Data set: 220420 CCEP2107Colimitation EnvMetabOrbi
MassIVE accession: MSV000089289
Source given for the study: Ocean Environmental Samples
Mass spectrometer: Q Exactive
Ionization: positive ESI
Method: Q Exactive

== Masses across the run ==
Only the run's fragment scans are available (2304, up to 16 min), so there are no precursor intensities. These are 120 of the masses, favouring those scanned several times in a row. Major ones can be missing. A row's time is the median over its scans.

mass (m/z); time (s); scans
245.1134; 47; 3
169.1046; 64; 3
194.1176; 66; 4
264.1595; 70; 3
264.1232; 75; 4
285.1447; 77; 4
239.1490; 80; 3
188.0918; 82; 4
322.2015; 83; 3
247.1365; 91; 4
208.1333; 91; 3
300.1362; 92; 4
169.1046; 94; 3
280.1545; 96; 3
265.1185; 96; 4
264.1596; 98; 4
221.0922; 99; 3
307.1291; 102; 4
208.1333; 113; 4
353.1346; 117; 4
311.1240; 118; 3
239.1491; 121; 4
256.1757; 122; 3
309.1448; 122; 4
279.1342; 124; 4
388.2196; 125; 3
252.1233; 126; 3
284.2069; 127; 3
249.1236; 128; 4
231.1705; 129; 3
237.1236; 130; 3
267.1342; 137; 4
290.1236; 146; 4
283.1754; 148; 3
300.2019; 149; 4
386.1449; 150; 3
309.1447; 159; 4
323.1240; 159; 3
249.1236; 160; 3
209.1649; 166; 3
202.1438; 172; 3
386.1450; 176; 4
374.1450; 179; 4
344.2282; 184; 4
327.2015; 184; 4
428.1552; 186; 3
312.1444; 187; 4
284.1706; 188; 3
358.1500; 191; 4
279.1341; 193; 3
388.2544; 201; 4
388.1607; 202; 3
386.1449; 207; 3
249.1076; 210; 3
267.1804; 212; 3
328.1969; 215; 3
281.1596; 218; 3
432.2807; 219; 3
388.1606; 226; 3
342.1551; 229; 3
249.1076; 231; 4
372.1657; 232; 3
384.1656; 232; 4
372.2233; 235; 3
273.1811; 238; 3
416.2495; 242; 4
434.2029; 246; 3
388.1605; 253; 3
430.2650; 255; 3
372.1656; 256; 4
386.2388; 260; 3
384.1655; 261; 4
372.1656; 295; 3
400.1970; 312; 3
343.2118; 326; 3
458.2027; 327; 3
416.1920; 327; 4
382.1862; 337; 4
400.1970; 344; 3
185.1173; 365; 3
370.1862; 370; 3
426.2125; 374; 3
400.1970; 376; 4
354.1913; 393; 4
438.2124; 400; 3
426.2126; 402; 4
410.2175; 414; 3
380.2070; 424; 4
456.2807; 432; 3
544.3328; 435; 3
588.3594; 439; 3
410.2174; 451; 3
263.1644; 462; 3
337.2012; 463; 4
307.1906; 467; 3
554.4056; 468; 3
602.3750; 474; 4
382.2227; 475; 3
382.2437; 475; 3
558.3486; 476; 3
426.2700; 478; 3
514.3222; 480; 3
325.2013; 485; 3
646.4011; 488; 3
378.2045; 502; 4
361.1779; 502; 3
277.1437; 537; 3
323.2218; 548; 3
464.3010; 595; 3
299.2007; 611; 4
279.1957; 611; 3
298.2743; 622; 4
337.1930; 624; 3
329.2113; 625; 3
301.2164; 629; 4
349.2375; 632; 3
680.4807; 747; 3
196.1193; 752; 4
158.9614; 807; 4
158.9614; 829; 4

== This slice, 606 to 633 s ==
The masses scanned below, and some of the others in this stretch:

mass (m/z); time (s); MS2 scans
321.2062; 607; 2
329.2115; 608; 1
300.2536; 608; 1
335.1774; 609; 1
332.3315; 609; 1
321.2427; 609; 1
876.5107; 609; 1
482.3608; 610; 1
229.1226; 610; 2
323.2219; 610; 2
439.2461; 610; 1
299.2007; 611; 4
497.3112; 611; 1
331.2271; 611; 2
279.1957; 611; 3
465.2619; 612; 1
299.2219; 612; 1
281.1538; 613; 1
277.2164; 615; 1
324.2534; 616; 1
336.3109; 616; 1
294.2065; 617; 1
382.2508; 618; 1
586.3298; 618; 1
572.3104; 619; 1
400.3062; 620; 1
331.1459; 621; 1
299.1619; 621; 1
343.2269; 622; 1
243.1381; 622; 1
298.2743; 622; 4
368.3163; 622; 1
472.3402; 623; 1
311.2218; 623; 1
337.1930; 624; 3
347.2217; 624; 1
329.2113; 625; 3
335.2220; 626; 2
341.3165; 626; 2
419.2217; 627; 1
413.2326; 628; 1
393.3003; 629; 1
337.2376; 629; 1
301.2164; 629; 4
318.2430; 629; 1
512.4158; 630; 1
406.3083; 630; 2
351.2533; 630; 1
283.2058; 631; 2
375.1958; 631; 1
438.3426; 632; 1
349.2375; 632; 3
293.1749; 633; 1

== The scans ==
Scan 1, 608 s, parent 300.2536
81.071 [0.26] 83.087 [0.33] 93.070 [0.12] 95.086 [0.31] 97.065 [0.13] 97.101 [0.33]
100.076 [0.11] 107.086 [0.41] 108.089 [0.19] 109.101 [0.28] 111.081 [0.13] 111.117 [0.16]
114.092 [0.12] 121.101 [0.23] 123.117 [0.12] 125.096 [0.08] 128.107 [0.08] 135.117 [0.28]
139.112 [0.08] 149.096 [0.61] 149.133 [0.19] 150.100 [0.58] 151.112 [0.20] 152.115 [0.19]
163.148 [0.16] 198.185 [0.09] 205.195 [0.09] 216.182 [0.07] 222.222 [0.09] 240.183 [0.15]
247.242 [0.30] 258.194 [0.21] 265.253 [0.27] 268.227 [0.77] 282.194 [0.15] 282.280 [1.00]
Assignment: The ion is C17H34NO3+.
Peak formulas, by exact mass:
  93.070 C7H9+
  95.086 C7H11+
  97.065 C6H9O+
  97.101 C7H13+
  100.076 C5H10NO+
  107.086 C8H11+
  109.101 C8H13+
  111.081 C7H11O+
  111.117 C8H15+
  114.092 C6H12NO+
  121.101 C9H13+
  123.117 C9H15+
  125.096 C8H13O+
  128.107 C7H14NO+
  135.117 C10H15+
  139.112 C9H15O+
  149.096 C10H13O+
  149.133 C11H17+
  151.112 C10H15O+
  163.148 C12H19+
  198.185 C12H24NO+
  205.195 C15H25+
  222.222 C15H28N+ (C2H6O3 lost)
  268.227 C16H30NO2+ (CH4O lost)

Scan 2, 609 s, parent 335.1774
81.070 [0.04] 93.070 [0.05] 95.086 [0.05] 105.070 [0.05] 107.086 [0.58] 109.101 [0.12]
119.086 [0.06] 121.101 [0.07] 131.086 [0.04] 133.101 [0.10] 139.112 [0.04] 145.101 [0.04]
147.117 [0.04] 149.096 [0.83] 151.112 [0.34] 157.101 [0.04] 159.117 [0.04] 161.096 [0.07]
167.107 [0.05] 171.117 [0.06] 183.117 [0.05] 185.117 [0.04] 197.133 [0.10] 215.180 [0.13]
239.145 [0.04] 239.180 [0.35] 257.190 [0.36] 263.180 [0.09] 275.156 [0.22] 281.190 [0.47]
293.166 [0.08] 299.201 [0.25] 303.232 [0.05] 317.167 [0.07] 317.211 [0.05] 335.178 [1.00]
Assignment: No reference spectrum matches. Formula candidates: C20H28ClO2+, score 0.68. If C20H28ClO2+: assigned ions: 317.167 C20H26ClO+, 299.201 C20H27O2+, 293.166 C18H26ClO+, 281.190 C20H25O+, 275.156 C18H24Cl+, 263.180 C20H23+, 257.190 C18H25O+, 239.180 C18H23+, 215.180 C16H23+, 197.133 C15H17+, 183.117 C14H15+, 171.117 C13H15+, 167.107 C10H15O2+, 161.096 C11H13O+, 159.117 C12H15+, 157.101 C12H13+, 151.112 C10H15O+, 149.096 C10H13O+, 147.117 C11H15+, 145.101 C11H13+, 139.112 C9H15O+, 133.101 C10H13+, 131.086 C10H11+, 121.101 C9H13+, 119.086 C9H11+, 109.101 C8H13+, 107.086 C8H11+, 105.070 C8H9+, 95.086 C7H11+, 93.070 C7H9+, 81.070 C6H9+. Losses from the precursor: HCl to 299.201, C2H4O2 to 275.156.

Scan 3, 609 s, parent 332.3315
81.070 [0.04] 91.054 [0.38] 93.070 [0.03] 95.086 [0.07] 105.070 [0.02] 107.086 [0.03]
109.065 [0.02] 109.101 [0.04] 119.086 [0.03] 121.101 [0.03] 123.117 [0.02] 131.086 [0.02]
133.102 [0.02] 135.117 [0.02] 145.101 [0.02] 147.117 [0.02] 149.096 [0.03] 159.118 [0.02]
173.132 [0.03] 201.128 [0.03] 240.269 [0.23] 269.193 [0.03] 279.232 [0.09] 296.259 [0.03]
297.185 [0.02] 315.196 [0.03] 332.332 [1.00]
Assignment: [M]+ of C23H42N: Benzyl-dimethyl-tetradecylammonium, CCCCCCCCCCCCCC[N+](C)(C)Cc1ccccc1, or an isomer much like it. A better scan would help confirm this.
Peak formulas, by exact mass:
  81.070 C6H9+
  91.054 C7H7+
  93.070 C7H9+
  95.086 C7H11+
  105.070 C8H9+
  107.086 C8H11+
  109.101 C8H13+
  119.086 C9H11+
  121.101 C9H13+
  123.117 C9H15+
  131.086 C10H11+
  133.102 C10H13+
  135.117 C10H15+
  145.101 C11H13+
  147.117 C11H15+
  159.118 C12H15+
  173.132 C13H17+
  240.269 C16H34N+ (C7H8 lost)
  332.332 C23H42N+ precursor

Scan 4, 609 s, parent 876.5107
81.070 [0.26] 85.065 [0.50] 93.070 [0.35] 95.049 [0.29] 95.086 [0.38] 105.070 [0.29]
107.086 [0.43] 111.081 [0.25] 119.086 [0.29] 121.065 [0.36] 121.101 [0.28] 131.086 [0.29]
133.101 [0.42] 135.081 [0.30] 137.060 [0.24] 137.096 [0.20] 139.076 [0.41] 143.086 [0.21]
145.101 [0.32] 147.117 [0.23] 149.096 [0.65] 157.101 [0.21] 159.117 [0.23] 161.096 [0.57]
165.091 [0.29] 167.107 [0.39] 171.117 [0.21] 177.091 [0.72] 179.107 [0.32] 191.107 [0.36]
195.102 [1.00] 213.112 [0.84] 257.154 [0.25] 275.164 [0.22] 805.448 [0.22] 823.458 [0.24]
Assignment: Tentatively CC1=CC(C)CC2(C)CCC(O2)C23CCC(C)(CC(O2)C2OC(C)(CC2=O)C2OC4(CCCC(O4)C(C)C(=O)OC4CC(C5(O)OCCC(C)C5O)OC4C=C1)CCC2O)O3 or a related isomer (C47H70O14, [M+NH4]+).
Peak formulas, by exact mass:
  81.070 C6H9+
  85.065 C5H9O+
  93.070 C7H9+
  95.049 C6H7O+
  95.086 C7H11+
  105.070 C8H9+
  107.086 C8H11+
  111.081 C7H11O+
  119.086 C9H11+
  121.065 C8H9O+
  121.101 C9H13+
  131.086 C10H11+
  133.101 C10H13+
  135.081 C9H11O+
  137.060 C8H9O2+
  137.096 C9H13O+
  139.076 C8H11O2+
  143.086 C11H11+
  145.101 C11H13+
  147.117 C11H15+
  149.096 C10H13O+
  157.101 C12H13+
  159.117 C12H15+
  161.096 C11H13O+
  165.091 C10H13O2+
  167.107 C10H15O2+
  171.117 C13H15+
  177.091 C11H13O2+
  179.107 C11H15O2+
  191.107 C12H15O2+
  195.102 C11H15O3+
  213.112 C11H17O4+
  257.154 C17H21O2+
  275.164 C17H23O3+

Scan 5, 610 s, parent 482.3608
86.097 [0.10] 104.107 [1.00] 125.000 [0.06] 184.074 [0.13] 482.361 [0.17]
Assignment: Likely the lipid LPC O-16:0 (C24H52NO6P, [M+H]+).
Peak formulas, by exact mass:
  86.097 C5H12N+
  104.107 C5H14NO+
  125.000 C2H6O4P+
  184.074 C5H15NO4P+
  482.361 C24H53NO6P+ precursor

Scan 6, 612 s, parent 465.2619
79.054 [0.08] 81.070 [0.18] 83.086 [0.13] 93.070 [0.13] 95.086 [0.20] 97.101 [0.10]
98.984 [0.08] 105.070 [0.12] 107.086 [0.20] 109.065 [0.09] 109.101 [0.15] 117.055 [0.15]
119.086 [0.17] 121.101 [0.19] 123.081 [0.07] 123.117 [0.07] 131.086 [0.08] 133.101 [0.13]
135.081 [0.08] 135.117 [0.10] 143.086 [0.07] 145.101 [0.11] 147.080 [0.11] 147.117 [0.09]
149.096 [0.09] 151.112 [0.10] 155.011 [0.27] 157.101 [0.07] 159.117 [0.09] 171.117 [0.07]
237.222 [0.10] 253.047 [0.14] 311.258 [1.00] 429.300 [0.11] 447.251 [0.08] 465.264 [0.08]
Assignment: Best ion formula, uncertain: C22H42O8P+.
Peak formulas, by exact mass:
  79.054 C6H7+
  81.070 C6H9+
  83.086 C6H11+
  93.070 C7H9+
  95.086 C7H11+
  97.101 C7H13+
  98.984 H4O4P+
  105.070 C8H9+
  107.086 C8H11+
  109.065 C7H9O+
  109.101 C8H13+
  117.055 C5H9O3+
  119.086 C9H11+
  121.101 C9H13+
  123.081 C8H11O+
  123.117 C9H15+
  131.086 C10H11+
  133.101 C10H13+
  135.081 C9H11O+
  135.117 C10H15+
  143.086 C11H11+
  145.101 C11H13+
  147.080 C10H11O+
  147.117 C11H15+
  149.096 C10H13O+
  151.112 C10H15O+
  155.011 C3H8O5P+
  157.101 C12H13+
  159.117 C12H15+
  171.117 C13H15+
  237.222 C16H29O+
  253.047 C8H14O7P+
  311.258 C19H35O3+
  447.251 C22H40O7P+ (H2O lost)
  465.264 C22H42O8P+ precursor

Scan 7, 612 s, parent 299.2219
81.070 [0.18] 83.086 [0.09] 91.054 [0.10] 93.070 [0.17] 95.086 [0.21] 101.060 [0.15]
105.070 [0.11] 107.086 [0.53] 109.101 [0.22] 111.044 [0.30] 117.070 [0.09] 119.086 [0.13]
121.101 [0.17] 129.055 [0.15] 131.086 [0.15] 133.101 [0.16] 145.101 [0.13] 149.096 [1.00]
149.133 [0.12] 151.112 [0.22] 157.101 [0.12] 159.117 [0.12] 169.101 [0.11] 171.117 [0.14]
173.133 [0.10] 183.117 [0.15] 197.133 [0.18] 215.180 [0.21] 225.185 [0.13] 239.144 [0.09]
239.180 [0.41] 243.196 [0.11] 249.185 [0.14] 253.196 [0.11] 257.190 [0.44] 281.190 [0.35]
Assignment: Best ion formula, uncertain: C17H31O4+.
Peak formulas, by exact mass:
  81.070 C6H9+
  83.086 C6H11+
  91.054 C7H7+
  93.070 C7H9+
  95.086 C7H11+
  101.060 C5H9O2+
  105.070 C8H9+
  107.086 C8H11+
  109.101 C8H13+
  111.044 C6H7O2+
  117.070 C9H9+
  119.086 C9H11+
  121.101 C9H13+
  129.055 C6H9O3+
  131.086 C10H11+
  133.101 C10H13+
  145.101 C11H13+
  149.096 C10H13O+
  149.133 C11H17+
  151.112 C10H15O+
  157.101 C12H13+
  159.117 C12H15+
  183.117 C14H15+
  197.133 C15H17+
  215.180 C16H23+
  225.185 C14H25O2+ (C3H6O2 lost)
  243.196 C14H27O3+ (C3H4O lost)
  249.185 C16H25O2+

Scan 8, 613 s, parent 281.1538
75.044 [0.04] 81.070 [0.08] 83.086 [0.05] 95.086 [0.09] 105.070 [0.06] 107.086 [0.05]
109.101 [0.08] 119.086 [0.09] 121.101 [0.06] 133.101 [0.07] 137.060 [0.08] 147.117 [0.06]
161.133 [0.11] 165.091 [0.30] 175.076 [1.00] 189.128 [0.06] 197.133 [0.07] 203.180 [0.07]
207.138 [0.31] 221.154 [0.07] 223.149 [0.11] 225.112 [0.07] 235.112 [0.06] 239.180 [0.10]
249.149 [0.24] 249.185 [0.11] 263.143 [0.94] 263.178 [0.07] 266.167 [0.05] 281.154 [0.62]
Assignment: Likely formula C19H20O2 ([M+H]+, ion C19H21O2+).
Peak formulas, by exact mass:
  75.044 C3H7O2+
  81.070 C6H9+
  83.086 C6H11+
  95.086 C7H11+
  105.070 C8H9+
  107.086 C8H11+
  109.101 C8H13+
  119.086 C9H11+
  121.101 C9H13+
  133.101 C10H13+
  137.060 C8H9O2+
  147.117 C11H15+
  161.133 C12H17+
  165.091 C10H13O2+
  175.076 C11H11O2+
  189.128 C13H17O+ (C6H4O lost)
  197.133 C15H17+ (C4H4O2 lost)
  223.149 C17H19+ (C2H2O2 lost)
  235.112 C17H15O+ (C2H6O lost)
  263.143 C19H19O+ (H2O lost)
  281.154 C19H21O2+ precursor

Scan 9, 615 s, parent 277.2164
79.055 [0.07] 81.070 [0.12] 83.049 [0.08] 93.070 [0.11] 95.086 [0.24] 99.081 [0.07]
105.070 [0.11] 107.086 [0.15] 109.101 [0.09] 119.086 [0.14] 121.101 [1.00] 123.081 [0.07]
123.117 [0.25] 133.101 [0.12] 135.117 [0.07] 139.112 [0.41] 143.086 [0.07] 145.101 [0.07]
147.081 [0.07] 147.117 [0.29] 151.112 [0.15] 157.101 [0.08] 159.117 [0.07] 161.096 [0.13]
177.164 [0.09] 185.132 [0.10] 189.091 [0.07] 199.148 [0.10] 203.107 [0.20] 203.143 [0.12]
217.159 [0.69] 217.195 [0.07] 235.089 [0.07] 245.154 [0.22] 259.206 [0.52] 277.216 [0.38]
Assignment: The ion is C18H29O2+.
Peak formulas, by exact mass:
  79.055 C6H7+
  81.070 C6H9+
  83.049 C5H7O+
  93.070 C7H9+
  95.086 C7H11+
  99.081 C6H11O+
  105.070 C8H9+
  107.086 C8H11+
  109.101 C8H13+
  119.086 C9H11+
  121.101 C9H13+
  123.081 C8H11O+
  123.117 C9H15+
  133.101 C10H13+
  135.117 C10H15+
  139.112 C9H15O+
  143.086 C11H11+
  145.101 C11H13+
  147.081 C10H11O+
  147.117 C11H15+
  151.112 C10H15O+
  159.117 C12H15+
  161.096 C11H13O+
  177.164 C13H21+
  199.148 C15H19+
  203.143 C14H19O+ (C4H10O lost)
  217.159 C15H21O+ (C3H8O lost)
  217.195 C16H25+ (C2H4O2 lost)
  259.206 C18H27O+ (H2O lost)
  277.216 C18H29O2+ precursor

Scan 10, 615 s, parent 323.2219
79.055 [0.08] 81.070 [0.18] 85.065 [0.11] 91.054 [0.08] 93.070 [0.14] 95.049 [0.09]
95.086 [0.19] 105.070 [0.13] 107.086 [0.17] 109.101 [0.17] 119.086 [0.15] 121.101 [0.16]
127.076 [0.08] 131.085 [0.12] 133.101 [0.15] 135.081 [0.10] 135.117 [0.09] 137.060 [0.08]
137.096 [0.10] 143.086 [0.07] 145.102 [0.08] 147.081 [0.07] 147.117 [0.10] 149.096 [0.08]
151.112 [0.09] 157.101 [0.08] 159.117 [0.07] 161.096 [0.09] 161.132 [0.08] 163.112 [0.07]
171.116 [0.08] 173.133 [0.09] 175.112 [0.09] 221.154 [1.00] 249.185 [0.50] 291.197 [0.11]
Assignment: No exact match. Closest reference: Walleminone, C=C1CC(O)C(O)C(C)C(=O)CC2C1CC2(C)C ([M+H-H2O]+ 235.1693), shifted by +88.0524 (+C4H8O2). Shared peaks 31, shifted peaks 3. That gives C19H31O4+. The link is tentative.
Peak formulas, by exact mass:
  79.055 C6H7+
  81.070 C6H9+
  91.054 C7H7+
  93.070 C7H9+
  95.086 C7H11+
  105.070 C8H9+
  107.086 C8H11+
  109.101 C8H13+
  119.086 C9H11+
  121.101 C9H13+
  127.076 C7H11O2+
  131.085 C10H11+
  133.101 C10H13+
  135.081 C9H11O+
  135.117 C10H15+
  137.096 C9H13O+
  143.086 C11H11+
  145.102 C11H13+
  147.081 C10H11O+
  147.117 C11H15+
  157.101 C12H13+
  159.117 C12H15+
  161.096 C11H13O+
  161.132 C12H17+
  163.112 C11H15O+
  171.116 C13H15+
  173.133 C13H17+
  175.112 C12H15O+
  221.154 C14H21O2+
  249.185 C16H25O2+ (C3H6O2 lost)

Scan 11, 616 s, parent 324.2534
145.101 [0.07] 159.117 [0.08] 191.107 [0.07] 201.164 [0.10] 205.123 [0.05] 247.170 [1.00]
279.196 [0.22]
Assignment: Likely formula C19H30O3 ([M+NH4]+, ion C19H34NO3+).
Peak formulas, by exact mass:
  145.101 C11H13+
  159.117 C12H15+
  247.170 C16H23O2+
  279.196 C17H27O3+ (C2H7N lost)

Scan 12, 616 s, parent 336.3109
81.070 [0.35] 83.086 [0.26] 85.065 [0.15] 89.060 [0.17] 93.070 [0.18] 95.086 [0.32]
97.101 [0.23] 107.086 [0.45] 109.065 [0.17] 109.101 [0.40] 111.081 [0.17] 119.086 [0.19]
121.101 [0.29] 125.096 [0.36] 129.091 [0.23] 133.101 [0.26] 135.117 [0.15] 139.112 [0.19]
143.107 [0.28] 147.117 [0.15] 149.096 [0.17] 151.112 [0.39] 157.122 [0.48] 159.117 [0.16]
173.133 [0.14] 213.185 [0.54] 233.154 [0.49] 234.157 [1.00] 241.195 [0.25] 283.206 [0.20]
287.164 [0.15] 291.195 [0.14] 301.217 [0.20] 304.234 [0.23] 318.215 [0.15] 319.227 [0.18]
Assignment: Best ion formula, uncertain: C18H42NO4+. A better scan would help confirm this.
Peak formulas, by exact mass:
  81.070 C6H9+
  83.086 C6H11+
  85.065 C5H9O+
  93.070 C7H9+
  95.086 C7H11+
  97.101 C7H13+
  107.086 C8H11+
  109.065 C7H9O+
  109.101 C8H13+
  111.081 C7H11O+
  119.086 C9H11+
  121.101 C9H13+
  125.096 C8H13O+
  129.091 C7H13O2+
  133.101 C10H13+
  135.117 C10H15+
  139.112 C9H15O+
  143.107 C8H15O2+
  147.117 C11H15+
  151.112 C10H15O+
  157.122 C9H17O2+

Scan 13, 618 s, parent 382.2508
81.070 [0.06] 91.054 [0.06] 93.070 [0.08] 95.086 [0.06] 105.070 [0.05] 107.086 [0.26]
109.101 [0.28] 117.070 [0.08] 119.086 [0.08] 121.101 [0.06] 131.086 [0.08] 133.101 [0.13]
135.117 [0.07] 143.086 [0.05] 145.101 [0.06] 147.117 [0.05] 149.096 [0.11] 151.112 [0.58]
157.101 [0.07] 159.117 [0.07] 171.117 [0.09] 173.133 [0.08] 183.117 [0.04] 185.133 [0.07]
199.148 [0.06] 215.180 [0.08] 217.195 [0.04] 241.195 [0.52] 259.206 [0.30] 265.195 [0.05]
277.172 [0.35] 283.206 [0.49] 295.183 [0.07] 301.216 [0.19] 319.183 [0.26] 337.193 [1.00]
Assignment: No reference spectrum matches. Formula candidates: C21H37NO3P+, score 0.27. Losses from the precursor: C2H7N to 337.193. Fragments with one fitting formula: 173.133 C13H17+, 171.117 C13H15+, 159.117 C12H15+, 157.101 C12H13+, 151.112 C10H15O+, 149.096 C10H13O+, 147.117 C11H15+, 145.101 C11H13+, 135.117 C10H15+, 133.101 C10H13+, 131.086 C10H11+, 121.101 C9H13+, 119.086 C9H11+, 117.070 C9H9+, 109.101 C8H13+, 107.086 C8H11+, 105.070 C8H9+, 95.086 C7H11+, 93.070 C7H9+, 91.054 C7H7+, 81.070 C6H9+.

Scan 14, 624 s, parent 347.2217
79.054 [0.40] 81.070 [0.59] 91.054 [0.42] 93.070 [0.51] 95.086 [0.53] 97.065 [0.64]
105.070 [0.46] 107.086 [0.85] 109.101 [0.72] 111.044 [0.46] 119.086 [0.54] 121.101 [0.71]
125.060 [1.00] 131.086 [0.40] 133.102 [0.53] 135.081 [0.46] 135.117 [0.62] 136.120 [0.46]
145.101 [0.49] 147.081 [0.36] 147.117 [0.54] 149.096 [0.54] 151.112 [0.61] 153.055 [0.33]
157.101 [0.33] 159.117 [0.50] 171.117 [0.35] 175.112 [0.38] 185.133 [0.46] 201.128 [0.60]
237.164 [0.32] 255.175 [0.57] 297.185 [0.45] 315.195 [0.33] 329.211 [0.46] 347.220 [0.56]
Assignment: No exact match. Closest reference: a known compound, CC1=CC(=O)C(=O)C(C)CC(CO)C(C)CC2C=C(C)C2CC1 ([M+H]+ 319.2268), shifted by +27.9949 (+CO). (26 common, 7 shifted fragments) Likely C21H30O4, observed as [M+H]+. The link is tentative.
Peak formulas, by exact mass:
  79.054 C6H7+
  81.070 C6H9+
  91.054 C7H7+
  93.070 C7H9+
  95.086 C7H11+
  97.065 C6H9O+
  105.070 C8H9+
  107.086 C8H11+
  109.101 C8H13+
  119.086 C9H11+
  121.101 C9H13+
  125.060 C7H9O2+
  131.086 C10H11+
  133.102 C10H13+
  135.081 C9H11O+
  135.117 C10H15+
  145.101 C11H13+
  147.081 C10H11O+
  147.117 C11H15+
  149.096 C10H13O+
  151.112 C10H15O+
  157.101 C12H13+
  159.117 C12H15+
  171.117 C13H15+
  175.112 C12H15O+
  185.133 C14H17+
  201.128 C14H17O+
  237.164 C18H21+
  255.175 C18H23O+ (C3H8O3 lost)
  347.220 C21H31O4+ precursor

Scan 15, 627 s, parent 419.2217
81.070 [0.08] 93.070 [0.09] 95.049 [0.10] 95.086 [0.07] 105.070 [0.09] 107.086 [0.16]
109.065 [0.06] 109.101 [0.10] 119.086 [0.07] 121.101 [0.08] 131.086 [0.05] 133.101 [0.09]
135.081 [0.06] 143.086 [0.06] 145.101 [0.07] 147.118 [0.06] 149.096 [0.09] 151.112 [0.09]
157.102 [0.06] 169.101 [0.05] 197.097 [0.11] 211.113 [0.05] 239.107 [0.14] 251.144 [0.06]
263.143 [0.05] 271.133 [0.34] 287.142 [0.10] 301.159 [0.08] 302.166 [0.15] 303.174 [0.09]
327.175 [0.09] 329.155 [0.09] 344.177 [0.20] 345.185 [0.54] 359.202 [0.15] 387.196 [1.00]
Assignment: The ion is C27H31O4+.
Peak formulas, by exact mass:
  81.070 C6H9+
  93.070 C7H9+
  95.049 C6H7O+
  95.086 C7H11+
  105.070 C8H9+
  107.086 C8H11+
  109.065 C7H9O+
  109.101 C8H13+
  119.086 C9H11+
  121.101 C9H13+
  131.086 C10H11+
  133.101 C10H13+
  135.081 C9H11O+
  143.086 C11H11+
  145.101 C11H13+
  147.118 C11H15+
  149.096 C10H13O+
  151.112 C10H15O+
  157.102 C12H13+
  169.101 C13H13+
  197.097 C14H13O+
  211.113 C15H15O+
  239.107 C16H15O2+
  251.144 C18H19O+
  263.143 C19H19O+
  271.133 C17H19O3+
  287.142 C21H19O+
  301.159 C22H21O+
  303.174 C22H23O+
  327.175 C24H23O+ (C3H8O3 lost)
  344.177 C24H24O2+•
  345.185 C24H25O2+ (C3H6O2 lost)
  387.196 C26H27O3+ (CH4O lost)

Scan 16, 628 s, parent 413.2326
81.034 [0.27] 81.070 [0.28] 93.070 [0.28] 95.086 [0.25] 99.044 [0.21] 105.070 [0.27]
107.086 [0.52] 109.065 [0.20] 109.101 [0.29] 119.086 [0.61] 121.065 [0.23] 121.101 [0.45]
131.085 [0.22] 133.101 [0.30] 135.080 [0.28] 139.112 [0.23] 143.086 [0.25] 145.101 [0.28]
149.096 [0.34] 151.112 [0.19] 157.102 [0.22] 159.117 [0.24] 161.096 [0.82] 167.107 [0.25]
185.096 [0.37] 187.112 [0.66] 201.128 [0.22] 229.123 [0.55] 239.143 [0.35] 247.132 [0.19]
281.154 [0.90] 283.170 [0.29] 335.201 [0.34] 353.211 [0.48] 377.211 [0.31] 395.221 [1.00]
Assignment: The ion is C25H33O5+.
Peak formulas, by exact mass:
  81.034 C5H5O+
  81.070 C6H9+
  93.070 C7H9+
  95.086 C7H11+
  99.044 C5H7O2+
  105.070 C8H9+
  107.086 C8H11+
  109.065 C7H9O+
  109.101 C8H13+
  119.086 C9H11+
  121.065 C8H9O+
  121.101 C9H13+
  131.085 C10H11+
  133.101 C10H13+
  135.080 C9H11O+
  139.112 C9H15O+
  143.086 C11H11+
  145.101 C11H13+
  149.096 C10H13O+
  151.112 C10H15O+
  157.102 C12H13+
  159.117 C12H15+
  161.096 C11H13O+
  167.107 C10H15O2+
  185.096 C13H13O+
  187.112 C13H15O+
  201.128 C14H17O+
  229.123 C15H17O2+
  239.143 C17H19O+
  281.154 C19H21O2+
  283.170 C19H23O2+
  335.201 C23H27O2+ (C2H6O3 lost)
  353.211 C23H29O3+ (C2H4O2 lost)
  377.211 C25H29O3+ (2 H2O lost)
  395.221 C25H31O4+ (H2O lost)

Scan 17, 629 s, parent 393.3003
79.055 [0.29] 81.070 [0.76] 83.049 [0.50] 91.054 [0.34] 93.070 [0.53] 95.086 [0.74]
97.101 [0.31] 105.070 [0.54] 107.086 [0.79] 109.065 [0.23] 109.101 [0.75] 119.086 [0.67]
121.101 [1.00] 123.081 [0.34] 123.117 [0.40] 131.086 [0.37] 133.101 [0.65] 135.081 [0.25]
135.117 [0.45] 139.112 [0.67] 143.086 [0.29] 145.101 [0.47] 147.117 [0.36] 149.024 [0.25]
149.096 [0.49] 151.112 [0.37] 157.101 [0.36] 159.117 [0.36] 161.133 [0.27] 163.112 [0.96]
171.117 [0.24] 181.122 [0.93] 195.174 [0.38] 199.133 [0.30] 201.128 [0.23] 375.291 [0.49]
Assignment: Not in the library, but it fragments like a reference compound (CC1(C(=O)O)CCC2(C)CCC3(C)C(=C2C1)CC(=O)C1C2(C)CCC(=O)C(C)(C)C2CCC13C) offset by -76.0313 = -C6H4. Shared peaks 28, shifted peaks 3. Formula C24H40O4, [M+H]+. The scaffold is a hypothesis.
Peak formulas, by exact mass:
  79.055 C6H7+
  81.070 C6H9+
  83.049 C5H7O+
  91.054 C7H7+
  93.070 C7H9+
  95.086 C7H11+
  97.101 C7H13+
  105.070 C8H9+
  107.086 C8H11+
  109.065 C7H9O+
  109.101 C8H13+
  119.086 C9H11+
  121.101 C9H13+
  123.081 C8H11O+
  123.117 C9H15+
  131.086 C10H11+
  133.101 C10H13+
  135.081 C9H11O+
  135.117 C10H15+
  139.112 C9H15O+
  145.101 C11H13+
  147.117 C11H15+
  149.096 C10H13O+
  157.101 C12H13+
  159.117 C12H15+
  161.133 C12H17+
  163.112 C11H15O+
  171.117 C13H15+

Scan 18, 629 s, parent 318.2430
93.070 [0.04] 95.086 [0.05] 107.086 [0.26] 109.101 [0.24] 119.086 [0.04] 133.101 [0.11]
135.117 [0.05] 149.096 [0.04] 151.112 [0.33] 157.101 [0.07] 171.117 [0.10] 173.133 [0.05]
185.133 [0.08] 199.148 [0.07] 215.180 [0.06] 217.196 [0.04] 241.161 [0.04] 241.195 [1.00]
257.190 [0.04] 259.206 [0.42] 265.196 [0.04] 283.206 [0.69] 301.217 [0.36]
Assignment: The ion is C20H32NO2+.
Peak formulas, by exact mass:
  93.070 C7H9+
  95.086 C7H11+
  107.086 C8H11+
  109.101 C8H13+
  119.086 C9H11+
  133.101 C10H13+
  135.117 C10H15+
  149.096 C10H13O+
  151.112 C10H15O+
  157.101 C12H13+
  171.117 C13H15+
  173.133 C13H17+
  185.133 C14H17+
  199.148 C15H19+
  215.180 C16H23+
  217.196 C16H25+
  241.195 C18H25+ (C2H7NO2 lost)
  257.190 C18H25O+ (C2H7NO lost)
  259.206 C18H27O+ (C2H5NO lost)
  265.196 C20H25+ (2 H2O + NH3 lost)
  283.206 C20H27O+ (H2O + NH3 lost)
  301.217 C20H29O2+ (NH3 lost)

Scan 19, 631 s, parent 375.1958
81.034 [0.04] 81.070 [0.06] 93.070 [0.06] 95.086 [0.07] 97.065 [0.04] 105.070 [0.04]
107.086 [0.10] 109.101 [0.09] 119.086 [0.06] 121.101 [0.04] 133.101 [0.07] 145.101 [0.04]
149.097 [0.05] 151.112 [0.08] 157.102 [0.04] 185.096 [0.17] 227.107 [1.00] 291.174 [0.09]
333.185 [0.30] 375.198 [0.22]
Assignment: Best ion formula, uncertain: C25H27O3+.
Peak formulas, by exact mass:
  81.034 C5H5O+
  81.070 C6H9+
  93.070 C7H9+
  95.086 C7H11+
  97.065 C6H9O+
  105.070 C8H9+
  107.086 C8H11+
  109.101 C8H13+
  119.086 C9H11+
  121.101 C9H13+
  133.101 C10H13+
  145.101 C11H13+
  149.097 C10H13O+
  151.112 C10H15O+
  157.102 C12H13+
  185.096 C13H13O+
  227.107 C15H15O2+
  291.174 C21H23O+ (C4H4O2 lost)
  333.185 C23H25O2+ (C2H2O lost)
  375.198 C25H27O3+ precursor

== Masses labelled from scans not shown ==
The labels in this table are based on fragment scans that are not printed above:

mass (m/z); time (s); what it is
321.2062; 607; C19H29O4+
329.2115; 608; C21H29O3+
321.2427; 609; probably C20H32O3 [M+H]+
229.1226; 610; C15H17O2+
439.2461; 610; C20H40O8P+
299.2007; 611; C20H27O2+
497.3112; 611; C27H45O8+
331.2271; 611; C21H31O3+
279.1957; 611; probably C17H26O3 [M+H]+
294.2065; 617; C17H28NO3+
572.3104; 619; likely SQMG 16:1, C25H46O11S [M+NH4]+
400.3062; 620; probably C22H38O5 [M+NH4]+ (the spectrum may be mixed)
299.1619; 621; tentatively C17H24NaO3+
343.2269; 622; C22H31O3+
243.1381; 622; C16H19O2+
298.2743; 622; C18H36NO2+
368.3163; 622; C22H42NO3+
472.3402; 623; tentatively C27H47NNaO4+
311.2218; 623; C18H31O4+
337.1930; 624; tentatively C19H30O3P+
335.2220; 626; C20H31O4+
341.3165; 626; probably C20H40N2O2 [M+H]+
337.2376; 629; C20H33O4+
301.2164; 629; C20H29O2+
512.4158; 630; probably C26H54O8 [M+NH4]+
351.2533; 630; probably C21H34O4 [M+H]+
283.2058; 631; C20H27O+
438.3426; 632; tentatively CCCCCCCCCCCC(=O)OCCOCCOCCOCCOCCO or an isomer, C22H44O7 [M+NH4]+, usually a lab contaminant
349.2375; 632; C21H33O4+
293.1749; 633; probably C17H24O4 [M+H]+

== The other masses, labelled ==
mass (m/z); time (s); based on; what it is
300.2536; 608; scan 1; C17H34NO3+
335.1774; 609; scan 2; unassigned
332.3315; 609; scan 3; likely Benzyl-dimethyl-tetradecylammonium or an isomer, C23H42N [M]+, usually a lab contaminant
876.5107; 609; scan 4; tentatively CC1=CC(C)CC2(C)CCC(O2)C23CCC(C)(CC(O2)C2OC(C)(CC2=O)C2OC4(CCCC(O4)C(C)C(=O)OC4CC(C5(O)OCCC(C)C5O)OC4C=C1)CCC2O)O3 or an isomer, C47H70O14 [M+NH4]+
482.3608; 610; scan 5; likely LPC O-16:0, C24H52NO6P [M+H]+
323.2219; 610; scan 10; C19H31O4+
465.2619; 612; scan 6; tentatively C22H42O8P+
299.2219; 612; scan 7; tentatively C17H31O4+
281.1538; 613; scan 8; probably C19H20O2 [M+H]+
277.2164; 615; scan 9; C18H29O2+
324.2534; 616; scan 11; probably C19H30O3 [M+NH4]+
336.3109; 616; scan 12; tentatively C18H42NO4+
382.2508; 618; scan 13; unassigned
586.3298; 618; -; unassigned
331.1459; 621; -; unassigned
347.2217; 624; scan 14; probably C21H30O4 [M+H]+
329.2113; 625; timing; probably [M+H-H2O]+ of the molecule that gives 347.2217 (C21H30O4)
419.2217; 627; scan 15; C27H31O4+
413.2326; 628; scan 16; C25H33O5+
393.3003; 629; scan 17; probably C24H40O4 [M+H]+
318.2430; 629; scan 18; C20H32NO2+
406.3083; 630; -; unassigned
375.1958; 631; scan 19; tentatively C25H27O3+

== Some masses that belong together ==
- At 624 s, 2 masses probably come from one molecule, C21H30O4: 347.2217 [M+H]+ and 329.2113 [M+H-H2O]+.